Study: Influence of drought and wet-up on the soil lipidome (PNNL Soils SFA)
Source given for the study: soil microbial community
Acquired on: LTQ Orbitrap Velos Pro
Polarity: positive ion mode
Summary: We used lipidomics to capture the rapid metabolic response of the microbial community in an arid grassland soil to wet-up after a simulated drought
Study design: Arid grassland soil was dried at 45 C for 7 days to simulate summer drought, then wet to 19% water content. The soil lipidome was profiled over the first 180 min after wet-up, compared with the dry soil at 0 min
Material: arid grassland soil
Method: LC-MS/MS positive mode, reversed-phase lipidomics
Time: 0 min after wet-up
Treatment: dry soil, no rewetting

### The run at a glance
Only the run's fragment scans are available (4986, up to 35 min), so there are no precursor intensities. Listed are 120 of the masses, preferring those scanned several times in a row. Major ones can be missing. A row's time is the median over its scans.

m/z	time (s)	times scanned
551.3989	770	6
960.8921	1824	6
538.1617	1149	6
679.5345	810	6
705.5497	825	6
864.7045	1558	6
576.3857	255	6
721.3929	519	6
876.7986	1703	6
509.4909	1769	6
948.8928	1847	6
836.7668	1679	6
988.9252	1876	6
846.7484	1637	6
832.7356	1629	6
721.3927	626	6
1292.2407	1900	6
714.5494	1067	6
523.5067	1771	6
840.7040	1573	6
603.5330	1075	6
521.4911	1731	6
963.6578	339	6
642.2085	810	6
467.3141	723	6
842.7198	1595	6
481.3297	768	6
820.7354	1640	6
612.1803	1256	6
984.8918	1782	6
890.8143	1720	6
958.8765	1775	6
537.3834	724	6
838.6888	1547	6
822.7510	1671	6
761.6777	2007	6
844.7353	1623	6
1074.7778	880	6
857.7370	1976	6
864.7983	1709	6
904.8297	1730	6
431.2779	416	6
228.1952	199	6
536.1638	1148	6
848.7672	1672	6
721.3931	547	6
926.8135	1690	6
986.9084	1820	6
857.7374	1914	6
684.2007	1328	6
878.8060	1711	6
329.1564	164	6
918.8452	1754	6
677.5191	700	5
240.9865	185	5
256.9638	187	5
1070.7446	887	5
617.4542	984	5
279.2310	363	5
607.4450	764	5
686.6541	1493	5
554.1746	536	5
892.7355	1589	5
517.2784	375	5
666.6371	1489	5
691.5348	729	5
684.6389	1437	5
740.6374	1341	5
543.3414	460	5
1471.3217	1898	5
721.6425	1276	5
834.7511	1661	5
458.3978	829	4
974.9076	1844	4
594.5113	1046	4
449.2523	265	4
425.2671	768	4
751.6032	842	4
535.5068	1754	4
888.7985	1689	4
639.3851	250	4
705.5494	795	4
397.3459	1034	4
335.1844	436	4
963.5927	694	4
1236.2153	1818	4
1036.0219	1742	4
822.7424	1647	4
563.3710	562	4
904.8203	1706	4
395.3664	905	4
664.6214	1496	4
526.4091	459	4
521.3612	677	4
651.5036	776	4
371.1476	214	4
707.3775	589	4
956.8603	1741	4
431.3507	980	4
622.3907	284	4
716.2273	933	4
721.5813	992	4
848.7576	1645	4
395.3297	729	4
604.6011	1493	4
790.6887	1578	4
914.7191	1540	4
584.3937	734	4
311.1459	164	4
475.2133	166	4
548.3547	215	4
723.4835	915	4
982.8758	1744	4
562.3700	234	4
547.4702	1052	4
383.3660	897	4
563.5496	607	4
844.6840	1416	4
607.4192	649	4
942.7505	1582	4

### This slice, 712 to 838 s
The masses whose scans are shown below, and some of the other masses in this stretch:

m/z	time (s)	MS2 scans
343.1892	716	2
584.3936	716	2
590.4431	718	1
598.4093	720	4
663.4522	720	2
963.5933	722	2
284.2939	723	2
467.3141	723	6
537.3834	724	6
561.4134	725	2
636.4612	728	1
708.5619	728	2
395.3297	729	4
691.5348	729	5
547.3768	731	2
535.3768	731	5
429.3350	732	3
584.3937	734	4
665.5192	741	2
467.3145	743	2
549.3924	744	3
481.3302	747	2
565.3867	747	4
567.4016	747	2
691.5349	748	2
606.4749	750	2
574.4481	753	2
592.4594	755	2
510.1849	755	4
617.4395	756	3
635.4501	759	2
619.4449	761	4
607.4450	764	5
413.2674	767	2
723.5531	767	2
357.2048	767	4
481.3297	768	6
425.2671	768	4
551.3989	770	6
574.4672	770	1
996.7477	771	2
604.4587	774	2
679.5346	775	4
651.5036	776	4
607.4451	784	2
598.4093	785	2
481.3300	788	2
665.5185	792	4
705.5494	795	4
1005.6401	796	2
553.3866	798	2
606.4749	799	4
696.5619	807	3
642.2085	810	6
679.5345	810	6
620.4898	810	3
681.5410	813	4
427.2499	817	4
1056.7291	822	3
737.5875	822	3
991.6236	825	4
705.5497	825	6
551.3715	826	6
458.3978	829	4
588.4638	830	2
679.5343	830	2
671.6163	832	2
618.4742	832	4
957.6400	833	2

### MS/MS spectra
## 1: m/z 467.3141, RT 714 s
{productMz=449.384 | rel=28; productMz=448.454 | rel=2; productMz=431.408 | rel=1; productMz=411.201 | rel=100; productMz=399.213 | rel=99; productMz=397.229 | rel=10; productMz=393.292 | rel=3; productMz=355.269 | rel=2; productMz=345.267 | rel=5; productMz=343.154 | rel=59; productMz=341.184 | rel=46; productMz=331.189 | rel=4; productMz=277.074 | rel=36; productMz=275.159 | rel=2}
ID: Ion formula probably C30H43O4+. This scan alone may not settle the call. Some main peaks are unassigned, so the spectrum may be mixed.

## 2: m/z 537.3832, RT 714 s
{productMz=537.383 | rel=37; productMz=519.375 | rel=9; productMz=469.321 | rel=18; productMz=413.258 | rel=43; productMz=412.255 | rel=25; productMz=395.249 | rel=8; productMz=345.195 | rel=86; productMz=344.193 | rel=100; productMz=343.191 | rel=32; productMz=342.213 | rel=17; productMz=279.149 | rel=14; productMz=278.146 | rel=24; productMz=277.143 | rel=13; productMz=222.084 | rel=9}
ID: Ion formula probably C35H51O4+. The selected precursor is its M+2 isotope peak.

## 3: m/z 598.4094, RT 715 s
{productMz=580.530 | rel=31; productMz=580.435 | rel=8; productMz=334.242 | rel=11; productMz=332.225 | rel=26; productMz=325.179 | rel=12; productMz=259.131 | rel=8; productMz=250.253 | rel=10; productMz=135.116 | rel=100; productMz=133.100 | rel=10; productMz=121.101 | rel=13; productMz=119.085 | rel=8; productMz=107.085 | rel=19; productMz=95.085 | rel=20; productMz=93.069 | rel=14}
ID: By mass alone: 135.116 C10H15+, 133.100 C10H13+, 121.101 C9H13+, 119.085 C9H11+, 107.085 C8H11+, 95.085 C7H11+, 93.069 C7H9+.

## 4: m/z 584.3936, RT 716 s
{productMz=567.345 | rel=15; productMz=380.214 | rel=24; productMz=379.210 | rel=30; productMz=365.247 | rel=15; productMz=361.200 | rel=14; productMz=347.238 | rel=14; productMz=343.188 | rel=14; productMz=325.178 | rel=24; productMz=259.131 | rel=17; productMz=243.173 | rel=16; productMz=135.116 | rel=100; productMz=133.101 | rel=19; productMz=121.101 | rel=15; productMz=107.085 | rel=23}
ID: By mass alone: 135.116 C10H15+, 133.101 C10H13+, 121.101 C9H13+, 107.085 C8H11+.

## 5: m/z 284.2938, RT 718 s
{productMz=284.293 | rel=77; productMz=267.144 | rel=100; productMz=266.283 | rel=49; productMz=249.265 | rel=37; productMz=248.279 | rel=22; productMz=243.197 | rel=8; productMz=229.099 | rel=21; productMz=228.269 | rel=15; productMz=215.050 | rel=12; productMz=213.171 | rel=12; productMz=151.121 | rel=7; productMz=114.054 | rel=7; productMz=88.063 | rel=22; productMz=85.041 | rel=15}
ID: Ion formula probably C18H38NO+. Some main peaks are unassigned, so the spectrum may be mixed.

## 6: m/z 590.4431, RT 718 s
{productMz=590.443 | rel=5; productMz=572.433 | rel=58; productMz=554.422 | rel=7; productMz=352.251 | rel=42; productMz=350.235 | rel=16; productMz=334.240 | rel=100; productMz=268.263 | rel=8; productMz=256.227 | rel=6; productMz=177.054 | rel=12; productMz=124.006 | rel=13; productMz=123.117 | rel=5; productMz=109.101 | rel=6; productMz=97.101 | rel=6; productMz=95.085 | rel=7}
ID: C32H64NO6S+; most likely C32H63NO6S as [M+H]+. No structure assigned. Likely class: Fatty Acyls.
Peak formulas, by exact mass: 95.085 = C7H11+; 97.101 = C7H13+; 109.101 = C8H13+; 123.117 = C9H15+; 124.006 = C2H6NO3S+; 177.054 = C10H9O3+; 256.227 = C15H30NO2+; 268.263 = C17H34NO+; 334.240 = C17H36NO3S+; 350.235 = C17H36NO4S+; 352.251 = C17H38NO4S+; 554.422 = C32H60NO4S+ loss of 2 H2O; 572.433 = C32H62NO5S+ loss of H2O; 590.443 = precursor
Chance of each structure for C32H63NO6S [M+H]+: CC(C)CCCCCCCCCCCC(O)C(CS(=O)(=O)O)NC(=O)C(=O)CCCCCCCCCCC(C)C 0.19; CCCCCC=CCCCCCCC(O)C(=O)NC(CS(=O)(=O)O)C(O)CCCCCCCCCCCCCC 0.09; other 0.72

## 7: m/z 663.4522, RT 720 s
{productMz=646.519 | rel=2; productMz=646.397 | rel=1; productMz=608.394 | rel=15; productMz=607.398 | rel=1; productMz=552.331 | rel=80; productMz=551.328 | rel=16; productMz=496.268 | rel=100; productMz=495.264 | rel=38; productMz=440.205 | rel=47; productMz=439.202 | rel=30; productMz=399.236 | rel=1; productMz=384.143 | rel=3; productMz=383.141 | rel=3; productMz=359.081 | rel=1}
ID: Composition C42H64O4P+; not identified further. Some main peaks are unassigned, so the spectrum may be mixed.

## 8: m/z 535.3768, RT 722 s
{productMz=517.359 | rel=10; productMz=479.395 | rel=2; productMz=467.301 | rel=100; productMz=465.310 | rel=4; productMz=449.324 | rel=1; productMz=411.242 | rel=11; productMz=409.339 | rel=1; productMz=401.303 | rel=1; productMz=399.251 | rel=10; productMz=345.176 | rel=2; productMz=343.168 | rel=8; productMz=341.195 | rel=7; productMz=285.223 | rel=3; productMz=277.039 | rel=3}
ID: Ion formula probably C35H51O4+. This scan alone may not settle the call. Some main peaks are unassigned, so the spectrum may be mixed.

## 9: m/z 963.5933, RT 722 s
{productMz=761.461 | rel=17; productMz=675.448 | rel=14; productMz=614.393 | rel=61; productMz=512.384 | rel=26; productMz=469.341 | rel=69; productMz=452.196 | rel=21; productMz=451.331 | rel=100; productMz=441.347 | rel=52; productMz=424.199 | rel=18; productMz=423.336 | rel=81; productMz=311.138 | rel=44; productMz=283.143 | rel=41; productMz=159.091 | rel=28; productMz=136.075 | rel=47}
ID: By mass alone: 159.091 C10H11N2+, 136.075 C8H10NO+.

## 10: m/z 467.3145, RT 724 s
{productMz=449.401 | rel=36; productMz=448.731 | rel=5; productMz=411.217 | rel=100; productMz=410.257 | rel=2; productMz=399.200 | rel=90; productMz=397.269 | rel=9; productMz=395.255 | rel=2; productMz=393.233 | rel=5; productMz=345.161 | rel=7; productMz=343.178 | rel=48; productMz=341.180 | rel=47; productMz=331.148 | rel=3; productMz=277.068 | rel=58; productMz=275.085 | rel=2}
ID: Ion formula probably C30H43O4+. This scan alone may not settle the call. Some main peaks are unassigned, so the spectrum may be mixed.

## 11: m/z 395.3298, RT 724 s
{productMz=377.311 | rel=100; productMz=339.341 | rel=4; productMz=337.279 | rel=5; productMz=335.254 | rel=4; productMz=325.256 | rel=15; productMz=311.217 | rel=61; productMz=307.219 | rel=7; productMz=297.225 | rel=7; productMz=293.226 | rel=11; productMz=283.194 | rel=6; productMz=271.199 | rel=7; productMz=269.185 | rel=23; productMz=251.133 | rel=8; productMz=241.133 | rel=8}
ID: Composition C28H43O+; not identified further. This scan alone may not settle the call. Some main peaks are unassigned, so the spectrum may be mixed.

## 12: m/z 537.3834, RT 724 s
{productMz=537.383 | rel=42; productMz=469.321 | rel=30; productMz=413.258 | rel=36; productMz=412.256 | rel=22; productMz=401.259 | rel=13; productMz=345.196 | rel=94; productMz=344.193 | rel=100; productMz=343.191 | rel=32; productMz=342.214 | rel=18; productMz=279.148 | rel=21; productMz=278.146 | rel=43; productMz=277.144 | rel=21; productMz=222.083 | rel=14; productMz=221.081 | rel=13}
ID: Ion formula probably C35H51O4+. The selected precursor is its M+2 isotope peak.

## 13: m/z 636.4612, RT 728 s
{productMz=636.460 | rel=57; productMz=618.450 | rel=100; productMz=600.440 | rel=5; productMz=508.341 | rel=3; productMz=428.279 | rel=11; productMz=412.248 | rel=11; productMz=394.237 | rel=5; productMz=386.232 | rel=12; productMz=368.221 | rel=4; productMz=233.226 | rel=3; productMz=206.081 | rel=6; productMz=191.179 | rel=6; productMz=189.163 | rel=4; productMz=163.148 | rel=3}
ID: C40H62NO5+; most likely C40H61NO5 as [M+H]+. No structure assigned.
Peak formulas, by exact mass: 189.163 = C14H21+; 191.179 = C14H23+; 206.081 = C11H12NO3+; 368.221 = C23H30NO3+; 386.232 = C23H32NO4+; 394.237 = C25H32NO3+; 412.248 = C25H34NO4+; 428.279 = C26H38NO4+; 600.440 = C40H58NO3+ loss of 2 H2O; 618.450 = C40H60NO4+ loss of H2O; 636.460 = precursor

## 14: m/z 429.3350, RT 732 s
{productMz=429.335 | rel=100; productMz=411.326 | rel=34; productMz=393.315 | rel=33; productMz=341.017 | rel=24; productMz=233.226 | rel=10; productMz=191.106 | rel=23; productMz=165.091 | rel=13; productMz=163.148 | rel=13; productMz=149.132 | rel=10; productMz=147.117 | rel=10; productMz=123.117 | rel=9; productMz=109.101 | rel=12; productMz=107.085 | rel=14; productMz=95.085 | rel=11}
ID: C28H45O3+; most likely C28H44O3 as [M+H]+. No structure assigned.
Peak formulas, by exact mass: 95.085 = C7H11+; 107.085 = C8H11+; 109.101 = C8H13+; 123.117 = C9H15+; 147.117 = C11H15+; 149.132 = C11H17+; 163.148 = C12H19+; 165.091 = C10H13O2+; 191.106 = C12H15O2+; 233.226 = C17H29+ loss of C11H16O3; 393.315 = C28H41O+ loss of 2 H2O; 411.326 = C28H43O2+ loss of H2O; 429.335 = precursor
Chance of each structure for C28H44O3 [M+H]+: Ergosterol peroxide, CC(C)C(C)C=CC(C)C1CCC2C1(C)CCC1C23C=CC2(CC(O)CCC12C)OO3 0.18; CC1=CCCC2(C)C(CCC2C(C)C=CC(C)C(C)C)C(=O)CC2OC(CC1)CC2=O 0.07; CC(C)C(C)C=CC(C)C1CCC2C(=CC3OOCC4=C3CC(O)CC4)CCCC21C 0.03; other 0.72

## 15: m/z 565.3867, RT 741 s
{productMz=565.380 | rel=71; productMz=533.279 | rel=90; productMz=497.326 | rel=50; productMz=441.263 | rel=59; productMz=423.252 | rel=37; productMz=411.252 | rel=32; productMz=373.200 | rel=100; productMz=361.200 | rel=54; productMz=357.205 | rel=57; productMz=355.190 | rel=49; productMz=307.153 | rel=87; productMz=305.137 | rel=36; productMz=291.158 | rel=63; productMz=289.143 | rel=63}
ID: Neutral losses: C5H8 to 497.326.

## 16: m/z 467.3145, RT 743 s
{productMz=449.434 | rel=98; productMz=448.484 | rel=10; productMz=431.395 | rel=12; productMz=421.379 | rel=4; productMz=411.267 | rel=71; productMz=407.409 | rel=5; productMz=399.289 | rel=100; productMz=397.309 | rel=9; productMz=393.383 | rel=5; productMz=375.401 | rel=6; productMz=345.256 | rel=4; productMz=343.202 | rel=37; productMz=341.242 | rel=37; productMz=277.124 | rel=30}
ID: Ion formula probably C30H43O4+. This scan alone may not settle the call. Some main peaks are unassigned, so the spectrum may be mixed.

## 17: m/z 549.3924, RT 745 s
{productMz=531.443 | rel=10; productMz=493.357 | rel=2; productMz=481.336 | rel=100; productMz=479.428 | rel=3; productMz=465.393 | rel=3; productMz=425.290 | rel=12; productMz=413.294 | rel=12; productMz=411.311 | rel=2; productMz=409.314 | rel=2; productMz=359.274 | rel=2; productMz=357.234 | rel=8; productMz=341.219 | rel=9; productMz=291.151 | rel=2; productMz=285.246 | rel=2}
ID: Ion formula probably C36H53O4+. This scan alone may not settle the call.

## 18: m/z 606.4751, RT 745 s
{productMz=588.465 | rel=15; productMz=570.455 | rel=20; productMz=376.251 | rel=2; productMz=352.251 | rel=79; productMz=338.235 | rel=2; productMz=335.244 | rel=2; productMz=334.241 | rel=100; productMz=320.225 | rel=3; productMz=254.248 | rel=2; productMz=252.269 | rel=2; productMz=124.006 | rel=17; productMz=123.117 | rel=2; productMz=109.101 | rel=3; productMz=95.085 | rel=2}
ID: C33H68NO6S+; most likely C33H67NO6S as [M+H]+. No structure assigned. Likely class: Fatty Acyls.
Peak formulas, by exact mass: 124.006 = C2H6NO3S+; 334.241 = C17H36NO3S+; 352.251 = C17H38NO4S+; 570.455 = C33H64NO4S+ loss of 2 H2O; 588.465 = C33H66NO5S+ loss of H2O
Chance of each structure for C33H67NO6S [M+H]+: CC(C)CCCCCCCCCCCC(O)C(=O)NC(CS(=O)(=O)O)C(O)CCCCCCCCCCCC(C)C (in silico) 0.07; CCCCCCCCCCCCCCC(O)C(=O)NC(CS(=O)(=O)O)C(O)CCCCCCCCCCCCCC 0.04; other 0.89

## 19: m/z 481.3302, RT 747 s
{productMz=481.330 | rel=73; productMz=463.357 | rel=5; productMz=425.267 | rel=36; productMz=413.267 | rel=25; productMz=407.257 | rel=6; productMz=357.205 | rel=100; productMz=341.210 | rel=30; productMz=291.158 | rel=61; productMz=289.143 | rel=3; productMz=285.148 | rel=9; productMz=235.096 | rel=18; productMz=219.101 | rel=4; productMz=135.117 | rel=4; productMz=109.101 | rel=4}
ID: Ion formula probably C31H45O4+.
Peak formulas, by exact mass: 135.117 = C10H15+; 235.096 = C13H15O4+; 285.148 = C18H21O3+ loss of C13H24O; 291.158 = C17H23O4+ loss of C14H22; 341.210 = C22H29O3+ loss of C9H16O; 357.205 = C22H29O4+ loss of C9H16; 407.257 = C27H35O3+ loss of C4H10O; 413.267 = C26H37O4+ loss of C5H8; 425.267 = C27H37O4+ loss of C4H8; 481.330 = precursor

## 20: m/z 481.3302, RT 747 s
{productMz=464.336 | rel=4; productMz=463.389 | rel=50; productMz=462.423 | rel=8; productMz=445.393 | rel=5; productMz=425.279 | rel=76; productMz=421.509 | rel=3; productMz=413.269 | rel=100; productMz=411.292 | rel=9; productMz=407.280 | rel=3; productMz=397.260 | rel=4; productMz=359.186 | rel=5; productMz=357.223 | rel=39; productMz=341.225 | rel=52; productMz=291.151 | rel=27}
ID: Ion formula probably C31H45O4+. This scan alone may not settle the call. Some main peaks are unassigned, so the spectrum may be mixed.

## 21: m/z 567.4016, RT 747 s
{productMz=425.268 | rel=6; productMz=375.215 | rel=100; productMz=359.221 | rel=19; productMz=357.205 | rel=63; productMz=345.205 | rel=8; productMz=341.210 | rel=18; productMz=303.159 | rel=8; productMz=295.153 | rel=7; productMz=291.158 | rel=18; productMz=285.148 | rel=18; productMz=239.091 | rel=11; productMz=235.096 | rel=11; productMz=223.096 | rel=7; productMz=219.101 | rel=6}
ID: C36H55O5+; most likely C36H54O5 as [M+H]+. No structure assigned. Likely class: Prenol lipids.
Peak formulas, by exact mass: 219.101 = C13H15O3+; 223.096 = C12H15O4+; 235.096 = C13H15O4+; 239.091 = C12H15O5+; 285.148 = C18H21O3+; 291.158 = C17H23O4+; 295.153 = C16H23O5+; 303.159 = C18H23O4+; 341.210 = C22H29O3+; 345.205 = C21H29O4+; 357.205 = C22H29O4+; 359.221 = C22H31O4+; 375.215 = C22H31O5+ loss of C14H24; 425.268 = C27H37O4+ loss of C9H18O
Chance of each structure for C36H54O5 [M+H]+: CCC(C)C(=O)C12C(=O)C3(CC=C(C)CCC=C(C)C)CC(CC(C(C)(C)O)C(CC=C(C)C)(C3=O)C1=O)C2(C)C 0.06; CCC(C)C(=O)C1C(=O)C2(CC=C(C)C)OC(=O)C(CC=C(C)CCC=C(C)C)(CC(CC=C(C)C)C1(C)C)C2=O 0.04; other 0.90

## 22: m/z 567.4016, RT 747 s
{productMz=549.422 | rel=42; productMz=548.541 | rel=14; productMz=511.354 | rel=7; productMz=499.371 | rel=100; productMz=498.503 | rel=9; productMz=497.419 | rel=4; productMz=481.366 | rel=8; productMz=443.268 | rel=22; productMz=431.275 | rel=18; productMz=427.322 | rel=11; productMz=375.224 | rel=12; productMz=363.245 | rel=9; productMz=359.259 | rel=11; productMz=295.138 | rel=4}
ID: Ion formula probably C36H55O5+. This scan alone may not settle the call. Some main peaks are unassigned, so the spectrum may be mixed.

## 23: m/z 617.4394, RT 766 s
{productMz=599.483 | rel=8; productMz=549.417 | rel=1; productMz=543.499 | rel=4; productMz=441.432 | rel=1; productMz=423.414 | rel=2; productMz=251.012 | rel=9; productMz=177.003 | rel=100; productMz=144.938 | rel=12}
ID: Candidate ion formulas, none certain: C37H61O7+, score 0.46.

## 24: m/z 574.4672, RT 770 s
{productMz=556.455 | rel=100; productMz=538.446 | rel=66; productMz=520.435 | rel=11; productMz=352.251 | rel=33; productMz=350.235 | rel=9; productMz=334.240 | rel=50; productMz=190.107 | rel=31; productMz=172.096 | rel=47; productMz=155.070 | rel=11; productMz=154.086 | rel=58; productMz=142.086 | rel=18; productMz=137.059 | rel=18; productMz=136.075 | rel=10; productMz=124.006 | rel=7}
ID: Ion formula probably C32H64NO7+.
Peak formulas, by exact mass: 136.075 = C8H10NO+; 137.059 = C8H9O2+; 142.086 = C7H12NO2+; 154.086 = C8H12NO2+; 155.070 = C8H11O3+; 172.096 = C8H14NO3+; 190.107 = C8H16NO4+; 520.435 = C32H58NO4+ loss of 3 H2O; 538.446 = C32H60NO5+ loss of 2 H2O; 556.455 = C32H62NO6+ loss of H2O

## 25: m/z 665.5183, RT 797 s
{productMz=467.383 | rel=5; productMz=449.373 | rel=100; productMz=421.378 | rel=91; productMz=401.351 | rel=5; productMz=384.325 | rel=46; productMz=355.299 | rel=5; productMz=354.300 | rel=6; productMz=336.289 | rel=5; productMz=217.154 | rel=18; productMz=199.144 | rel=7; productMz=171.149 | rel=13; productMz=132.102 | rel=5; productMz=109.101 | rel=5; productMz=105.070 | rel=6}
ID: Ion formula probably C37H69N4O6+.
Peak formulas, by exact mass: 105.070 = C8H9+; 109.101 = C8H13+; 132.102 = C6H14NO2+; 171.149 = C9H19N2O+; 199.144 = C10H19N2O2+; 217.154 = C10H21N2O3+; 336.289 = C21H38NO2+; 354.300 = C21H40NO3+; 355.299 = C25H39O+; 384.325 = C26H42NO+; 401.351 = C26H45N2O+; 421.378 = C26H49N2O2+; 449.373 = C27H49N2O3+; 467.383 = C27H51N2O4+ loss of C10H18N2O2

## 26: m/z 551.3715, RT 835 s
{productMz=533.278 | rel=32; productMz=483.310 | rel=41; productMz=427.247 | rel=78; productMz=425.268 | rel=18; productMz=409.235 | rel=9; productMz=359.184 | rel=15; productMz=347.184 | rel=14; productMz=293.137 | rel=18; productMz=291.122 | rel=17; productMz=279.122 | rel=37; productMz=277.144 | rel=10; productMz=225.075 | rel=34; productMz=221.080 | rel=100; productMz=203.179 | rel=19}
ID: Ion formula probably C35H51O5+. Likely class: Prenol lipids.
Peak formulas, by exact mass: 203.179 = C15H23+; 221.080 = C12H13O4+; 225.075 = C11H13O5+; 277.144 = C16H21O4+; 279.122 = C15H19O5+; 291.122 = C16H19O5+; 293.137 = C16H21O5+; 347.184 = C20H27O5+; 359.184 = C21H27O5+ loss of C14H24; 409.235 = C26H33O4+ loss of C9H18O; 425.268 = C27H37O4+ loss of C8H14O; 427.247 = C26H35O5+ loss of C9H16; 483.310 = C30H43O5+ loss of C5H8
Chance of each structure for C35H50O5 [M+H]+: CC(C)=CCCC1(C)C(CC=C(C)C)CC2(CC=C(C)C)C(=O)C1(C(=O)C(C)C)C(=O)C1=C2OC(C)(C)C2OC12 (in silico) 0.06; CC(C)=CCCC(C)=CCC12CC3C(C4OC4(C)C)C(CC=C(C)C)(C1=O)C(=O)C(C(=O)C(C)C)(C2=O)C3(C)C 0.04; other 0.90

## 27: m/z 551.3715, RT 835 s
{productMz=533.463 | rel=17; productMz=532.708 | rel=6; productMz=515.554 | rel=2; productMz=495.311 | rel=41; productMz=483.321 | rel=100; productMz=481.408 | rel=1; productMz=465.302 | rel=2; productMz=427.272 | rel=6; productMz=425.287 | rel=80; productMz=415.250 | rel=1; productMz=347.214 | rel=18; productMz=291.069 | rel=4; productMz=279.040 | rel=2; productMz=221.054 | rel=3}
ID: Ion formula probably C35H51O5+. This scan alone may not settle the call.

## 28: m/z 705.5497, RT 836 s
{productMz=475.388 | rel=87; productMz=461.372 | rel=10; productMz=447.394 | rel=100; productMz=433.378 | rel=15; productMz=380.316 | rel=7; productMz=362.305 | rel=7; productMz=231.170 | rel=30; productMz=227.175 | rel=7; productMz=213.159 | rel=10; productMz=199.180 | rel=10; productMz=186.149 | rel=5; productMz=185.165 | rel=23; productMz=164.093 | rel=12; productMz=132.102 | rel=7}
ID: By mass alone: 164.093 C7H10N5+, 132.102 C6H14NO2+.

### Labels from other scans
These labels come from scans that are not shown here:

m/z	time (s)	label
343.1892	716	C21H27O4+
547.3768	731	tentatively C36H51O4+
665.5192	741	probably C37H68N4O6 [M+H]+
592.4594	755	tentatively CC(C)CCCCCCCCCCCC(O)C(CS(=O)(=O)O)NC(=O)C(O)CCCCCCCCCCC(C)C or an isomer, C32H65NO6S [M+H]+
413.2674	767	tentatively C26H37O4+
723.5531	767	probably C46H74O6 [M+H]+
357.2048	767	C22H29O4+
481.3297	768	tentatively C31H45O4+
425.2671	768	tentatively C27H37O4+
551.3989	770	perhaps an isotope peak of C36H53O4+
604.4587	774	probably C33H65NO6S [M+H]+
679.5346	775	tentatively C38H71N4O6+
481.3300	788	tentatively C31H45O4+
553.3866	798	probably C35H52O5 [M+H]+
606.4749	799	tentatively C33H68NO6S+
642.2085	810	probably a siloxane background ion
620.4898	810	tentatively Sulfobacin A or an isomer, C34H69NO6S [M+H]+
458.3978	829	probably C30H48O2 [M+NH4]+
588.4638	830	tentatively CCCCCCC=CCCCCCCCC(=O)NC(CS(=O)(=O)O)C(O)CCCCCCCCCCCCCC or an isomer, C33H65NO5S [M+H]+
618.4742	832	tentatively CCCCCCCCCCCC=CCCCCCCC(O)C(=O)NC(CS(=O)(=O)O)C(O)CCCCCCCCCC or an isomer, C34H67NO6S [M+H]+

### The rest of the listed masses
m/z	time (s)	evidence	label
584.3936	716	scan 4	unlabelled
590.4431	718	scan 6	probably C32H63NO6S [M+H]+
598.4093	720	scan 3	unlabelled
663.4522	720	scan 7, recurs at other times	probably C42H64O4P+ (the spectrum may be mixed) (perhaps background, or a peak's tail)
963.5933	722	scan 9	unlabelled
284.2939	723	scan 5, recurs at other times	tentatively C18H38NO+ (the spectrum may be mixed) (perhaps background, or a peak's tail)
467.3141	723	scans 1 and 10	tentatively C30H43O4+ (the spectrum may be mixed)
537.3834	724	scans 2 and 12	perhaps an isotope peak of C35H51O4+
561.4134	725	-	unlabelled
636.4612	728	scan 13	probably C40H61NO5 [M+H]+
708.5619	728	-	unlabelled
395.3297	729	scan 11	probably C28H43O+ (the spectrum may be mixed)
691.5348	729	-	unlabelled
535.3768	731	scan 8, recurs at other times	tentatively C35H51O4+ (the spectrum may be mixed) (perhaps background, or a peak's tail)
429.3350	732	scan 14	probably C28H44O3 [M+H]+
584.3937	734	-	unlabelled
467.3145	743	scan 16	tentatively C30H43O4+ (the spectrum may be mixed)
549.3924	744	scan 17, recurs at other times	tentatively C36H53O4+ (perhaps background, or a peak's tail)
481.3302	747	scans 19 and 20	tentatively C31H45O4+
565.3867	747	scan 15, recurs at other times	unlabelled (perhaps background, or a peak's tail)
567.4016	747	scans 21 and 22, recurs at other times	probably C36H54O5 [M+H]+ (perhaps background, or a peak's tail)
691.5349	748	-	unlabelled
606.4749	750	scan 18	probably C33H67NO6S [M+H]+
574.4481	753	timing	probably [M+H-H2O]+ of the molecule that gives 592.4594 (C32H65NO6S)
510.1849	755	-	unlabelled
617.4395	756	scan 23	unlabelled
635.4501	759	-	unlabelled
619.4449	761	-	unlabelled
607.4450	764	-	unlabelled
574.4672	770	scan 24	tentatively C32H64NO7+
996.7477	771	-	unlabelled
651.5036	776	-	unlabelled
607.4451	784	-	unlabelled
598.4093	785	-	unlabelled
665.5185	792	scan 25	tentatively C37H69N4O6+
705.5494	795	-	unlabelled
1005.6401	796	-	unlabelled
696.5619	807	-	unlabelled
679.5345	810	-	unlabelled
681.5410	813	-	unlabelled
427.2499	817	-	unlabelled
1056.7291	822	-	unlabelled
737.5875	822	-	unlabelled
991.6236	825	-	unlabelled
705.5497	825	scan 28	unlabelled
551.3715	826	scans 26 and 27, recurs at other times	tentatively C35H51O5+ (perhaps background, or a peak's tail)
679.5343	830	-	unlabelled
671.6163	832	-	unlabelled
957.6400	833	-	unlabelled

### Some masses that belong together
- At 755 s, 2 masses probably come from one molecule, tentatively CC(C)CCCCCCCCCCCC(O)C(CS(=O)(=O)O)NC(=O)C(O)CCCCCCCCCCC(C)C or an isomer (C32H65NO6S): 592.4594 [M+H]+ and 574.4481 [M+H-H2O]+.